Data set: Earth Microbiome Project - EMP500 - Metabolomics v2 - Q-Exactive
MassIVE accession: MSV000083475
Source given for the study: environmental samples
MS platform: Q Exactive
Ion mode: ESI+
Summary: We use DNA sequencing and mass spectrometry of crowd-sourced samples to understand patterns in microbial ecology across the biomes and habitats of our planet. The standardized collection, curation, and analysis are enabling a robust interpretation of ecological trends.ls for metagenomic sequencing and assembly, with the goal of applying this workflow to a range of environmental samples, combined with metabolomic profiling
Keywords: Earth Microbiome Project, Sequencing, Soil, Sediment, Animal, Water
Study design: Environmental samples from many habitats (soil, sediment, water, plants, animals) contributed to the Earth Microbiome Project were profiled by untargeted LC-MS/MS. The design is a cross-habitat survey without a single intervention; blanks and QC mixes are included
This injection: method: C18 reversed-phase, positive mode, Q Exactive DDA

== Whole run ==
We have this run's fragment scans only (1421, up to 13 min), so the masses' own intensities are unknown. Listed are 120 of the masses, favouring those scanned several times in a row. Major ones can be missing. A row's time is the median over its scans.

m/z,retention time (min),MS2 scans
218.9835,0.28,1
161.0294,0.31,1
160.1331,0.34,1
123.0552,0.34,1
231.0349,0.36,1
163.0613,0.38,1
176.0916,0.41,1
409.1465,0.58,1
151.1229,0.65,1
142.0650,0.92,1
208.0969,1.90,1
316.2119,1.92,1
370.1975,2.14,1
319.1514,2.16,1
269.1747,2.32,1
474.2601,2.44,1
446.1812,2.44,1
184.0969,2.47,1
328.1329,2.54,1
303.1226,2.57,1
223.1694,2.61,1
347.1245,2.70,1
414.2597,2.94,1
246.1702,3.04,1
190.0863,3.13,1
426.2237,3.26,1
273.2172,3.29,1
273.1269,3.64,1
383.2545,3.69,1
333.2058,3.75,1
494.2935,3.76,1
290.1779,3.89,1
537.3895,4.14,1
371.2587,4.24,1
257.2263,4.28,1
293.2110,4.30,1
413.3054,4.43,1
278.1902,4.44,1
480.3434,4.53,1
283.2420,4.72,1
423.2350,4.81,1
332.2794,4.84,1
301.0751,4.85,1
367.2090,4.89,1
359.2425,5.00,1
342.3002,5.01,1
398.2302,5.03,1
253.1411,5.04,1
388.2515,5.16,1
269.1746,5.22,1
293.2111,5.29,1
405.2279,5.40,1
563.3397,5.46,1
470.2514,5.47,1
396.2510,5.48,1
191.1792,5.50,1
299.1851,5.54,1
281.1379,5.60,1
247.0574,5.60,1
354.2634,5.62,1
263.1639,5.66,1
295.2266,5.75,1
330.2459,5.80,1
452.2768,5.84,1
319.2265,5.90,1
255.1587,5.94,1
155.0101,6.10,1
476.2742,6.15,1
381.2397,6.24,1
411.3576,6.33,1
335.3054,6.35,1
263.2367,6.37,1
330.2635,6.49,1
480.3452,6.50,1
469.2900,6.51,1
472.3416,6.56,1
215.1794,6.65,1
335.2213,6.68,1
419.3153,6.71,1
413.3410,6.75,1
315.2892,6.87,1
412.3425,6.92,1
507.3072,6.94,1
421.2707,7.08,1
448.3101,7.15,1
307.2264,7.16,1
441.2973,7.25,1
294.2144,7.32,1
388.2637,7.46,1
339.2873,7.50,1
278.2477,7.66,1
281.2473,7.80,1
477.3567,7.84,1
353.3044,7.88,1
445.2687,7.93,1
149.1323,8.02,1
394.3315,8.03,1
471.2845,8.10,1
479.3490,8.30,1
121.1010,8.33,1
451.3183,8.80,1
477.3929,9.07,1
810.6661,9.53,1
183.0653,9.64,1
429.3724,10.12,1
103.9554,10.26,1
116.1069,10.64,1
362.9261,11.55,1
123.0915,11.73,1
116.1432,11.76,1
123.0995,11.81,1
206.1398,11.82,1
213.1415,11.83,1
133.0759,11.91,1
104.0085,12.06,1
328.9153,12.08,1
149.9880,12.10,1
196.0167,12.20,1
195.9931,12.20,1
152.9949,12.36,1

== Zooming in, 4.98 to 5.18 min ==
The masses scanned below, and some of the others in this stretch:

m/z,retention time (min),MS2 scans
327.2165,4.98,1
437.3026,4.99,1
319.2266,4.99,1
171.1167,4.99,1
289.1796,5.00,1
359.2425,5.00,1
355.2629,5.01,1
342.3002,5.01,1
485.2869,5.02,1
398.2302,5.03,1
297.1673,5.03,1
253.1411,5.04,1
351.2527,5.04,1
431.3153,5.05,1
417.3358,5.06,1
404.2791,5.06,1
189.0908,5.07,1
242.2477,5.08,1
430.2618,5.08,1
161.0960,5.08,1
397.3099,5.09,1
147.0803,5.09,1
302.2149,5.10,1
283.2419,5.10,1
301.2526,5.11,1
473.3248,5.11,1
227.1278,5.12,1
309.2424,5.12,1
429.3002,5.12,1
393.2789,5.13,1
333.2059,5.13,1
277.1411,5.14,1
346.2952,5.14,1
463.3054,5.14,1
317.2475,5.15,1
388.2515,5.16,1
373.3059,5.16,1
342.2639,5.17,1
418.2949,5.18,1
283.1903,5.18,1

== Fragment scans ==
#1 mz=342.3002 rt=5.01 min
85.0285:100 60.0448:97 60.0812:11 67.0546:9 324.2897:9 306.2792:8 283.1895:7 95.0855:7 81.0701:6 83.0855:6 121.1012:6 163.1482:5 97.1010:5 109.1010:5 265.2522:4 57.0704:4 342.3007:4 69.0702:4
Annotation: The ion is C20H40NO3+. (p = 1.00).
Annotated peaks: m/z 57.0704 C4H9+; m/z 60.0448 C2H6NO+; m/z 60.0812 C3H10N+; m/z 67.0546 C5H7+; m/z 81.0701 C6H9+; m/z 83.0855 C6H11+; m/z 85.0285 C4H5O2+; m/z 95.0855 C7H11+; m/z 97.1010 C7H13+; m/z 109.1010 C8H13+; m/z 121.1012 C9H13+; m/z 163.1482 C12H19+; m/z 265.2522 C18H33O+ loss of C2H7NO2; m/z 306.2792 C20H36NO+ loss of 2 H2O; m/z 324.2897 C20H38NO2+ loss of H2O; m/z 342.3007 C20H40NO3+ precursor

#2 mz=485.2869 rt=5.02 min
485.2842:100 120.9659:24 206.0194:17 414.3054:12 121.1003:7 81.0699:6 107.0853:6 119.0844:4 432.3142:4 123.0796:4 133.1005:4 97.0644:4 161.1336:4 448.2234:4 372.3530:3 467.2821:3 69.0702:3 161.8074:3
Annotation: Fragments with one fitting formula: 107.0853 C8H11+, 97.0644 C6H9O+, 81.0699 C6H9+, 69.0702 C5H9+.

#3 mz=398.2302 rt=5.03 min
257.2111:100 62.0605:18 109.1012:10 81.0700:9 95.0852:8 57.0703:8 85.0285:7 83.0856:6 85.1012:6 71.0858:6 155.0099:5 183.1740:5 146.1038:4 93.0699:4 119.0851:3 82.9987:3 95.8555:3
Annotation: Fragments are those of a lysophosphatidylethanolamine. Mass fits LPE 12:0, C17H36NO7P, as [M+H]+.
Annotated peaks: m/z 57.0703 C4H9+; m/z 62.0605 C2H8NO+; m/z 71.0858 C5H11+; m/z 81.0700 C6H9+; m/z 83.0856 C6H11+; m/z 85.0285 C4H5O2+; m/z 85.1012 C6H13+; m/z 95.0852 C7H11+; m/z 109.1012 C8H13+; m/z 155.0099 C3H8O5P+; m/z 183.1740 C12H23O+; m/z 257.2111 C15H29O3+

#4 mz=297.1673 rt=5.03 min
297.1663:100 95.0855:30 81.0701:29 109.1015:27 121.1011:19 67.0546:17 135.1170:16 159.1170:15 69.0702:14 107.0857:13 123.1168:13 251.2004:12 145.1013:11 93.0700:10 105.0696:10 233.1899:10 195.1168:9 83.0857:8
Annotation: Fragments with one fitting formula: 159.1170 C12H15+, 145.1013 C11H13+, 135.1170 C10H15+, 123.1168 C9H15+, 121.1011 C9H13+, 109.1015 C8H13+, 107.0857 C8H11+, 105.0696 C8H9+, 95.0855 C7H11+, 93.0700 C7H9+, 83.0857 C6H11+, 81.0701 C6H9+, 69.0702 C5H9+, 67.0546 C5H7+.

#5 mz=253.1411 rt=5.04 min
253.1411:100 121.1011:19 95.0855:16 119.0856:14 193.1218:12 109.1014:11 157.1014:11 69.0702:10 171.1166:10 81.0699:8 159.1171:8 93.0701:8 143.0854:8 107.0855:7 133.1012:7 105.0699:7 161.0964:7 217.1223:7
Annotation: Best ion formula, uncertain: C12H22NaO4+. This scan alone may not settle the call. (p = 0.85).
Annotated peaks: m/z 69.0702 C5H9+; m/z 81.0699 C6H9+; m/z 93.0701 C7H9+; m/z 95.0855 C7H11+; m/z 105.0699 C8H9+; m/z 107.0855 C8H11+; m/z 109.1014 C8H13+; m/z 119.0856 C9H11+; m/z 121.1011 C9H13+; m/z 133.1012 C10H13+; m/z 143.0854 C11H11+; m/z 157.1014 C12H13+; m/z 159.1171 C12H15+; m/z 161.0964 C11H13O+; m/z 193.1218 C12H17O2+; m/z 253.1411 C12H22NaO4+ precursor
Possible structures for C12H22O4 [M+Na]+ (probability): Dodecanedioic acid, O=C(O)CCCCCCCCCCC(=O)O (0.18); something else (0.82)

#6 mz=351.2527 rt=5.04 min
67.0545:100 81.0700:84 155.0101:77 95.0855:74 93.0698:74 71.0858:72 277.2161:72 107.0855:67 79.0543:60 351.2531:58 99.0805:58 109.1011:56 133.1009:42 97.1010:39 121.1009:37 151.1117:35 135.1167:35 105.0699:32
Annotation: Tentatively the lipid MG 18:3;O (C21H36O5, [M+H-H2O]+). (p = 0.64).
Annotated peaks: m/z 67.0545 C5H7+; m/z 71.0858 C5H11+; m/z 79.0543 C6H7+; m/z 81.0700 C6H9+; m/z 93.0698 C7H9+; m/z 95.0855 C7H11+; m/z 97.1010 C7H13+; m/z 99.0805 C6H11O+; m/z 105.0699 C8H9+; m/z 107.0855 C8H11+; m/z 109.1011 C8H13+; m/z 121.1009 C9H13+; m/z 133.1009 C10H13+; m/z 135.1167 C10H15+; m/z 151.1117 C10H15O+; m/z 277.2161 C18H29O2+ loss of C3H6O2; m/z 351.2531 C21H35O4+ precursor

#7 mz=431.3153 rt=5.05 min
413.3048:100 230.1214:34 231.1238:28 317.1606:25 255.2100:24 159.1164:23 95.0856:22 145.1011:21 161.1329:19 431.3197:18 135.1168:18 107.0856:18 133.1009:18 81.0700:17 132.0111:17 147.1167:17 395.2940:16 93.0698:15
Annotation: The ion is C27H43O4+. (p = 0.97). Likely class: Steroids and steroid derivatives. This scan alone may not settle the call.
Annotated peaks: m/z 81.0700 C6H9+; m/z 93.0698 C7H9+; m/z 95.0856 C7H11+; m/z 107.0856 C8H11+; m/z 133.1009 C10H13+; m/z 135.1168 C10H15+; m/z 145.1011 C11H13+; m/z 147.1167 C11H15+; m/z 159.1164 C12H15+; m/z 161.1329 C12H17+; m/z 255.2100 C19H27+; m/z 395.2940 C27H39O2+ loss of 2 H2O; m/z 413.3048 C27H41O3+ loss of H2O; m/z 431.3197 C27H43O4+ precursor

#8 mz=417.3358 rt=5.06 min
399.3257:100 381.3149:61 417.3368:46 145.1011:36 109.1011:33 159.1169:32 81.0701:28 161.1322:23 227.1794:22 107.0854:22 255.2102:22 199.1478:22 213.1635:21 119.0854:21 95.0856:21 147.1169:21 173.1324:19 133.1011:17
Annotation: The ion is C27H45O3+. (p = 1.00). Likely class: Steroids and steroid derivatives.
Annotated peaks: m/z 81.0701 C6H9+; m/z 95.0856 C7H11+; m/z 107.0854 C8H11+; m/z 109.1011 C8H13+; m/z 119.0854 C9H11+; m/z 133.1011 C10H13+; m/z 145.1011 C11H13+; m/z 147.1169 C11H15+; m/z 159.1169 C12H15+; m/z 161.1322 C12H17+; m/z 173.1324 C13H17+; m/z 199.1478 C15H19+; m/z 213.1635 C16H21+; m/z 227.1794 C17H23+; m/z 255.2102 C19H27+; m/z 381.3149 C27H41O+ loss of 2 H2O; m/z 399.3257 C27H43O2+ loss of H2O; m/z 417.3368 C27H45O3+ precursor

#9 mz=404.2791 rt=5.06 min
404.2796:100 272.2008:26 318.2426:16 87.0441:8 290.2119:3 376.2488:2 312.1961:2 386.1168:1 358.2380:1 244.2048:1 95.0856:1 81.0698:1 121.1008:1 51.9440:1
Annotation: Likely formula C24H37NO4 ([M+H]+, ion C24H38NO4+). (p = 0.70).
Annotated peaks: m/z 87.0441 C4H7O2+; m/z 272.2008 C18H26NO+; m/z 290.2119 C18H28NO2+; m/z 318.2426 C20H32NO2+ loss of C4H6O2; m/z 376.2488 C22H34NO4+ loss of C2H4; m/z 404.2796 C24H38NO4+ precursor

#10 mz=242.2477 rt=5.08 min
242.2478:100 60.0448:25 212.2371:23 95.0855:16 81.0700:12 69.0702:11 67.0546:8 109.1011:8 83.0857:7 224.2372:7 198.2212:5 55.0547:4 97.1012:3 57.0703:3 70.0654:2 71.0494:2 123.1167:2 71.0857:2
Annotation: The ion is C15H32NO+. (p = 1.00).
Annotated peaks: m/z 55.0547 C4H7+; m/z 57.0703 C4H9+; m/z 60.0448 C2H6NO+; m/z 67.0546 C5H7+; m/z 69.0702 C5H9+; m/z 70.0654 C4H8N+; m/z 71.0494 C4H7O+; m/z 71.0857 C5H11+; m/z 81.0700 C6H9+; m/z 83.0857 C6H11+; m/z 95.0855 C7H11+; m/z 97.1012 C7H13+; m/z 109.1011 C8H13+; m/z 123.1167 C9H15+; m/z 198.2212 C13H28N+ loss of C2H4O; m/z 212.2371 C14H30N+ loss of CH2O; m/z 224.2372 C15H30N+ loss of H2O; m/z 242.2478 C15H32NO+ precursor

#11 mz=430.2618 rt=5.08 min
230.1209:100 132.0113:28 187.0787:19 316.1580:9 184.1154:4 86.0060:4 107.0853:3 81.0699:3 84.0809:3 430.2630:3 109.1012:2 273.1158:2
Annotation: Level 4: C22H39NO5S | [M+H]+.
Annotated peaks: m/z 132.0113 C4H6NO2S+; m/z 184.1154 C10H18NS+; m/z 187.0787 C9H15O2S+; m/z 230.1209 C11H20NO2S+; m/z 316.1580 C15H26NO4S+; m/z 430.2630 C22H40NO5S+ precursor

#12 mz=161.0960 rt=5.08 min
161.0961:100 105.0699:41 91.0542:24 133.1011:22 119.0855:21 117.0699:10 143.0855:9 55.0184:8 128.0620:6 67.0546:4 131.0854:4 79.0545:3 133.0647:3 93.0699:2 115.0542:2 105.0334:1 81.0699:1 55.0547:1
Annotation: The ion is C11H13O+. (p = 1.00).
Annotated peaks: m/z 55.0184 C3H3O+; m/z 67.0546 C5H7+ loss of C6H6O; m/z 79.0545 C6H7+ loss of C5H6O; m/z 91.0542 C7H7+ loss of C4H6O; m/z 93.0699 C7H9+ loss of C4H4O; m/z 105.0699 C8H9+ loss of C3H4O; m/z 117.0699 C9H9+ loss of C2H4O; m/z 119.0855 C9H11+ loss of C2H2O; m/z 128.0620 C10H8+•; m/z 131.0854 C10H11+ loss of CH2O; m/z 133.0647 C9H9O+ loss of C2H4; m/z 133.1011 C10H13+ loss of CO; m/z 143.0855 C11H11+ loss of H2O; m/z 161.0961 C11H13O+ precursor

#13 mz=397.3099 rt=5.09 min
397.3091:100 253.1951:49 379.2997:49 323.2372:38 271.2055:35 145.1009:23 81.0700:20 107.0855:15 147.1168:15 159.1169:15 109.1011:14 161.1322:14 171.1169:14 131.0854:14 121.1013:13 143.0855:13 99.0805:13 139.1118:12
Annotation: The ion is C27H41O2+. (p = 1.00). Likely class: Steroids and steroid derivatives.
Annotated peaks: m/z 81.0700 C6H9+; m/z 99.0805 C6H11O+; m/z 107.0855 C8H11+; m/z 109.1011 C8H13+; m/z 121.1013 C9H13+; m/z 131.0854 C10H11+; m/z 139.1118 C9H15O+; m/z 143.0855 C11H11+; m/z 145.1009 C11H13+; m/z 147.1168 C11H15+; m/z 159.1169 C12H15+; m/z 161.1322 C12H17+; m/z 171.1169 C13H15+; m/z 253.1951 C19H25+; m/z 271.2055 C19H27O+; m/z 323.2372 C23H31O+ loss of C4H10O; m/z 379.2997 C27H39O+ loss of H2O; m/z 397.3091 C27H41O2+ precursor

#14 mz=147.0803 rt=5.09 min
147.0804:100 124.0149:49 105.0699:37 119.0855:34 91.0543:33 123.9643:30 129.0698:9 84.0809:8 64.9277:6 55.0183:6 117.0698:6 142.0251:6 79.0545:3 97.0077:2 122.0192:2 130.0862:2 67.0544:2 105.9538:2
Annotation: Losses from the precursor: H2O to 129.0698, CO to 119.0855, CH2O to 117.0698, C2H2O to 105.0699. Fragments with one fitting formula: 129.0698 C10H9+, 119.0855 C9H11+, 117.0698 C9H9+, 105.0699 C8H9+, 91.0543 C7H7+, 84.0809 C5H10N+, 79.0545 C6H7+, 55.0183 C3H3O+. Commonly read as 91.0543 (benzyl or tropylium), 84.0809 (lysine or pipecolate immonium), though other structures fit.

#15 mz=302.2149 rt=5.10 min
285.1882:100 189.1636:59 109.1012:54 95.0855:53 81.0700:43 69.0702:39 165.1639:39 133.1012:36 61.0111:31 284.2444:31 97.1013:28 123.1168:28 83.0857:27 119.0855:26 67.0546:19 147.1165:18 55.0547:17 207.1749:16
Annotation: Best ion formula, uncertain: C16H32NO2S+. (p = 0.81).
Annotated peaks: m/z 55.0547 C4H7+; m/z 61.0111 C2H5S+; m/z 67.0546 C5H7+; m/z 69.0702 C5H9+; m/z 81.0700 C6H9+; m/z 83.0857 C6H11+; m/z 95.0855 C7H11+; m/z 97.1013 C7H13+; m/z 109.1012 C8H13+; m/z 119.0855 C9H11+; m/z 123.1168 C9H15+; m/z 133.1012 C10H13+; m/z 147.1165 C11H15+; m/z 165.1639 C12H21+; m/z 189.1636 C14H21+; m/z 207.1749 C14H23O+; m/z 285.1882 C16H29O2S+ loss of NH3

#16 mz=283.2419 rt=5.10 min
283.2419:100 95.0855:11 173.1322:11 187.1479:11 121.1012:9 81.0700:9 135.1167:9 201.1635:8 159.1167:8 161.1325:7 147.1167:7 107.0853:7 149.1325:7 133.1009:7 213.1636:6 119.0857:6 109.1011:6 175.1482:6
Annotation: The ion is C21H31+. (p = 0.95).
Annotated peaks: m/z 81.0700 C6H9+; m/z 95.0855 C7H11+; m/z 107.0853 C8H11+; m/z 109.1011 C8H13+; m/z 119.0857 C9H11+; m/z 121.1012 C9H13+; m/z 133.1009 C10H13+; m/z 135.1167 C10H15+; m/z 147.1167 C11H15+; m/z 149.1325 C11H17+; m/z 159.1167 C12H15+; m/z 161.1325 C12H17+; m/z 173.1322 C13H17+; m/z 175.1482 C13H19+; m/z 187.1479 C14H19+ loss of C7H12; m/z 201.1635 C15H21+ loss of C6H10; m/z 213.1636 C16H21+ loss of C5H10; m/z 283.2419 C21H31+ precursor

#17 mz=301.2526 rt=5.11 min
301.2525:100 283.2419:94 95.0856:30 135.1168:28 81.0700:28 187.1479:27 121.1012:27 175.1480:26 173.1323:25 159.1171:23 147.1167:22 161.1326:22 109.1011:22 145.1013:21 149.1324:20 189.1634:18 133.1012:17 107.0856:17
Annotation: The ion is C21H33O+. (p = 1.00).
Annotated peaks: m/z 81.0700 C6H9+; m/z 95.0856 C7H11+; m/z 107.0856 C8H11+; m/z 109.1011 C8H13+; m/z 121.1012 C9H13+; m/z 133.1012 C10H13+; m/z 135.1168 C10H15+; m/z 145.1013 C11H13+; m/z 147.1167 C11H15+; m/z 149.1324 C11H17+; m/z 159.1171 C12H15+; m/z 161.1326 C12H17+; m/z 173.1323 C13H17+; m/z 175.1480 C13H19+; m/z 187.1479 C14H19+; m/z 189.1634 C14H21+; m/z 283.2419 C21H31+ loss of H2O; m/z 301.2525 C21H33O+ precursor

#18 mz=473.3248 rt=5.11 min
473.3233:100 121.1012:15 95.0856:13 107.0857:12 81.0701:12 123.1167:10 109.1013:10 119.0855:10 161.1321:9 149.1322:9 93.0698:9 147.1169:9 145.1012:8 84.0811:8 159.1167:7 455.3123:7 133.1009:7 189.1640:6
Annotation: Fragments with one fitting formula: 161.1321 C12H17+, 159.1167 C12H15+, 149.1322 C11H17+, 147.1169 C11H15+, 145.1012 C11H13+, 133.1009 C10H13+, 123.1167 C9H15+, 121.1012 C9H13+, 119.0855 C9H11+, 109.1013 C8H13+, 107.0857 C8H11+, 95.0856 C7H11+, 93.0698 C7H9+, 84.0811 C5H10N+, 81.0701 C6H9+. Commonly read as 84.0811 (lysine or pipecolate immonium), though other structures fit.

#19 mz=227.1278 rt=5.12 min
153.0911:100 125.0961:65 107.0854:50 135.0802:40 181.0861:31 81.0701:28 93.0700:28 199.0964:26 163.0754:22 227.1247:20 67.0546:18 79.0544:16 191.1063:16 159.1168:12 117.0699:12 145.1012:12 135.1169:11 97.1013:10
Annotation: Likely formula C12H18O4 ([M+H]+, ion C12H19O4+). (p = 0.82).
Annotated peaks: m/z 67.0546 C5H7+; m/z 79.0544 C6H7+; m/z 81.0701 C6H9+; m/z 93.0700 C7H9+; m/z 97.1013 C7H13+; m/z 107.0854 C8H11+; m/z 117.0699 C9H9+; m/z 125.0961 C8H13O+; m/z 135.0802 C9H11O+ loss of C3H8O3; m/z 135.1169 C10H15+ loss of C2H4O4; m/z 145.1012 C11H13+; m/z 153.0911 C9H13O2+ loss of C3H6O2; m/z 163.0754 C10H11O2+; m/z 181.0861 C10H13O3+ loss of C2H6O; m/z 191.1063 C12H15O2+ loss of 2 H2O; m/z 199.0964 C10H15O4+ loss of C2H4

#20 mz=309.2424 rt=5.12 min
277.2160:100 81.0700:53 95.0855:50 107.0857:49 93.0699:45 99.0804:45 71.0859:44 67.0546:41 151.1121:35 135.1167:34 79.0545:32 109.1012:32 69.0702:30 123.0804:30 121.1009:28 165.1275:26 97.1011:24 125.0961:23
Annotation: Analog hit: FA 18:3;O | [M+H]+ | delta +14.0157 | +CH2. That gives C19H32O3 ([M+H]+). Suggests one more CH2 (methylated form or homolog). The link is tentative.
Annotated peaks: m/z 67.0546 C5H7+; m/z 69.0702 C5H9+; m/z 71.0859 C5H11+; m/z 79.0545 C6H7+; m/z 81.0700 C6H9+; m/z 93.0699 C7H9+; m/z 95.0855 C7H11+; m/z 97.1011 C7H13+; m/z 99.0804 C6H11O+; m/z 107.0857 C8H11+; m/z 109.1012 C8H13+; m/z 121.1009 C9H13+; m/z 123.0804 C8H11O+; m/z 125.0961 C8H13O+; m/z 135.1167 C10H15+; m/z 151.1121 C10H15O+; m/z 165.1275 C11H17O+; m/z 277.2160 C18H29O2+ loss of CH4O

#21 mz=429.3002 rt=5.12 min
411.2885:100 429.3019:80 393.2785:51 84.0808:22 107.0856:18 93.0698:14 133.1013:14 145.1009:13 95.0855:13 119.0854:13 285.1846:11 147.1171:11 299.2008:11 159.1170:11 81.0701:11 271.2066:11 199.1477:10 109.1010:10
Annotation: Losses from the precursor: 2 H2O to 393.2785. Fragments with one fitting formula: 159.1170 C12H15+, 147.1171 C11H15+, 145.1009 C11H13+, 133.1013 C10H13+, 119.0854 C9H11+, 109.1010 C8H13+, 107.0856 C8H11+, 95.0855 C7H11+, 93.0698 C7H9+, 84.0808 C5H10N+, 81.0701 C6H9+. Commonly read as 84.0808 (lysine or pipecolate immonium), though other structures fit.

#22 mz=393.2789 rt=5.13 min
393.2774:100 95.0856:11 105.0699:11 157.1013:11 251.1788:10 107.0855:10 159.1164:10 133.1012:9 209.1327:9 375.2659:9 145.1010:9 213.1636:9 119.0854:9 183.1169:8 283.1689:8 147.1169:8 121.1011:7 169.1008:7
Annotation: The ion is C27H37O2+. (p = 0.97).
Annotated peaks: m/z 95.0856 C7H11+; m/z 105.0699 C8H9+; m/z 107.0855 C8H11+; m/z 119.0854 C9H11+; m/z 121.1011 C9H13+; m/z 133.1012 C10H13+; m/z 145.1010 C11H13+; m/z 147.1169 C11H15+; m/z 157.1013 C12H13+; m/z 159.1164 C12H15+; m/z 169.1008 C13H13+; m/z 183.1169 C14H15+; m/z 209.1327 C16H17+; m/z 213.1636 C16H21+; m/z 251.1788 C19H23+; m/z 283.1689 C19H23O2+; m/z 393.2774 C27H37O2+ precursor

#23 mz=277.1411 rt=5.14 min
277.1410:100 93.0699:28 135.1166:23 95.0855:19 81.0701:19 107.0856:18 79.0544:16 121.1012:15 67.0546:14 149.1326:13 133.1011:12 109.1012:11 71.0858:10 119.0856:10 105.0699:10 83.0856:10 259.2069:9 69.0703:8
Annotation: Likely formula C14H22O4 ([M+Na]+, ion C14H22NaO4+). (p = 0.78).
Annotated peaks: m/z 67.0546 C5H7+; m/z 69.0703 C5H9+; m/z 71.0858 C5H11+; m/z 79.0544 C6H7+; m/z 81.0701 C6H9+; m/z 83.0856 C6H11+; m/z 93.0699 C7H9+; m/z 95.0855 C7H11+; m/z 105.0699 C8H9+; m/z 107.0856 C8H11+; m/z 109.1012 C8H13+; m/z 119.0856 C9H11+; m/z 121.1012 C9H13+; m/z 133.1011 C10H13+; m/z 135.1166 C10H15+; m/z 149.1326 C11H17+; m/z 277.1410 C14H22NaO4+ precursor

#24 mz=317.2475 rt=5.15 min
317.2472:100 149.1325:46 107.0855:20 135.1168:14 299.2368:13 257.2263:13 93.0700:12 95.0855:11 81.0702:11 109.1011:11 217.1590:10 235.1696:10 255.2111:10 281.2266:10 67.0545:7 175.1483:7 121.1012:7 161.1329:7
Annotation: The ion is C21H33O2+. (p = 1.00). Likely class: Steroids and steroid derivatives.
Annotated peaks: m/z 67.0545 C5H7+; m/z 81.0702 C6H9+; m/z 93.0700 C7H9+; m/z 95.0855 C7H11+; m/z 107.0855 C8H11+; m/z 109.1011 C8H13+; m/z 121.1012 C9H13+; m/z 135.1168 C10H15+; m/z 149.1325 C11H17+; m/z 161.1329 C12H17+; m/z 175.1483 C13H19+; m/z 217.1590 C15H21O+; m/z 235.1696 C15H23O2+ loss of C6H10; m/z 255.2111 C19H27+ loss of C2H6O2; m/z 257.2263 C19H29+ loss of C2H4O2; m/z 281.2266 C21H29+ loss of 2 H2O; m/z 299.2368 C21H31O+ loss of H2O; m/z 317.2472 C21H33O2+ precursor
Possible structures for C21H32O2 [M+H]+ (probability): CC(=O)C1=CCC2C3CCC4CC(O)CCC4(C)C3CCC12C (0.23); CC(=O)C1CC(=O)C2C3CCC4CCCCC4(C)C3CCC12C (0.03); something else (0.74)

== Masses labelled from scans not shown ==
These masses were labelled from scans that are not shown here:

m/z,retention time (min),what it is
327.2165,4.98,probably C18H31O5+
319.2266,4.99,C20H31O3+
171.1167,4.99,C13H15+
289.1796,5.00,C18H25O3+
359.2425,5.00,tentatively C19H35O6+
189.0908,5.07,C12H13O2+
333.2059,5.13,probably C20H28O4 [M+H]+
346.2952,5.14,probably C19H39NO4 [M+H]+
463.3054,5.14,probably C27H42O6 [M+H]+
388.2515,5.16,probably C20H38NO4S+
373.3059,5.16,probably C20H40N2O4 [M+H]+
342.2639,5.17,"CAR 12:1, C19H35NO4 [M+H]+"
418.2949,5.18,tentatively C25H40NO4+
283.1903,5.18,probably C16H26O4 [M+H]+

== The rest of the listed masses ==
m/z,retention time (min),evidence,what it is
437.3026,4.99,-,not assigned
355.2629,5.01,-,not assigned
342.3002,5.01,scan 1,C20H40NO3+
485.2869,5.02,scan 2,not assigned
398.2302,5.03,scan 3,"LPE 12:0, C17H36NO7P [M+H]+"
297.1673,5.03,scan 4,not assigned
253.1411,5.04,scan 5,tentatively C12H22NaO4+
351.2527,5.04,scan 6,"tentatively MG 18:3;O, C21H36O5 [M+H-H2O]+"
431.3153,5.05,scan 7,probably C27H43O4+
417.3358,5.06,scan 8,C27H45O3+
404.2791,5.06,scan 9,probably C24H37NO4 [M+H]+
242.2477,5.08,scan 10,C15H32NO+
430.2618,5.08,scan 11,probably C22H39NO5S [M+H]+
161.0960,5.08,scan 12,C11H13O+
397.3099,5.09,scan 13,C27H41O2+
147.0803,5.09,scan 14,not assigned
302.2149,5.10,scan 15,tentatively C16H32NO2S+
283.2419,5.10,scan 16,C21H31+
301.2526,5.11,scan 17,C21H33O+
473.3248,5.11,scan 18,not assigned
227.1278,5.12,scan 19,probably C12H18O4 [M+H]+
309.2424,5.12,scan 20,probably C19H32O3 [M+H]+
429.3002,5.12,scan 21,not assigned
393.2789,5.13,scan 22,C27H37O2+
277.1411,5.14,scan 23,probably C14H22O4 [M+Na]+
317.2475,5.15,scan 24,C21H33O2+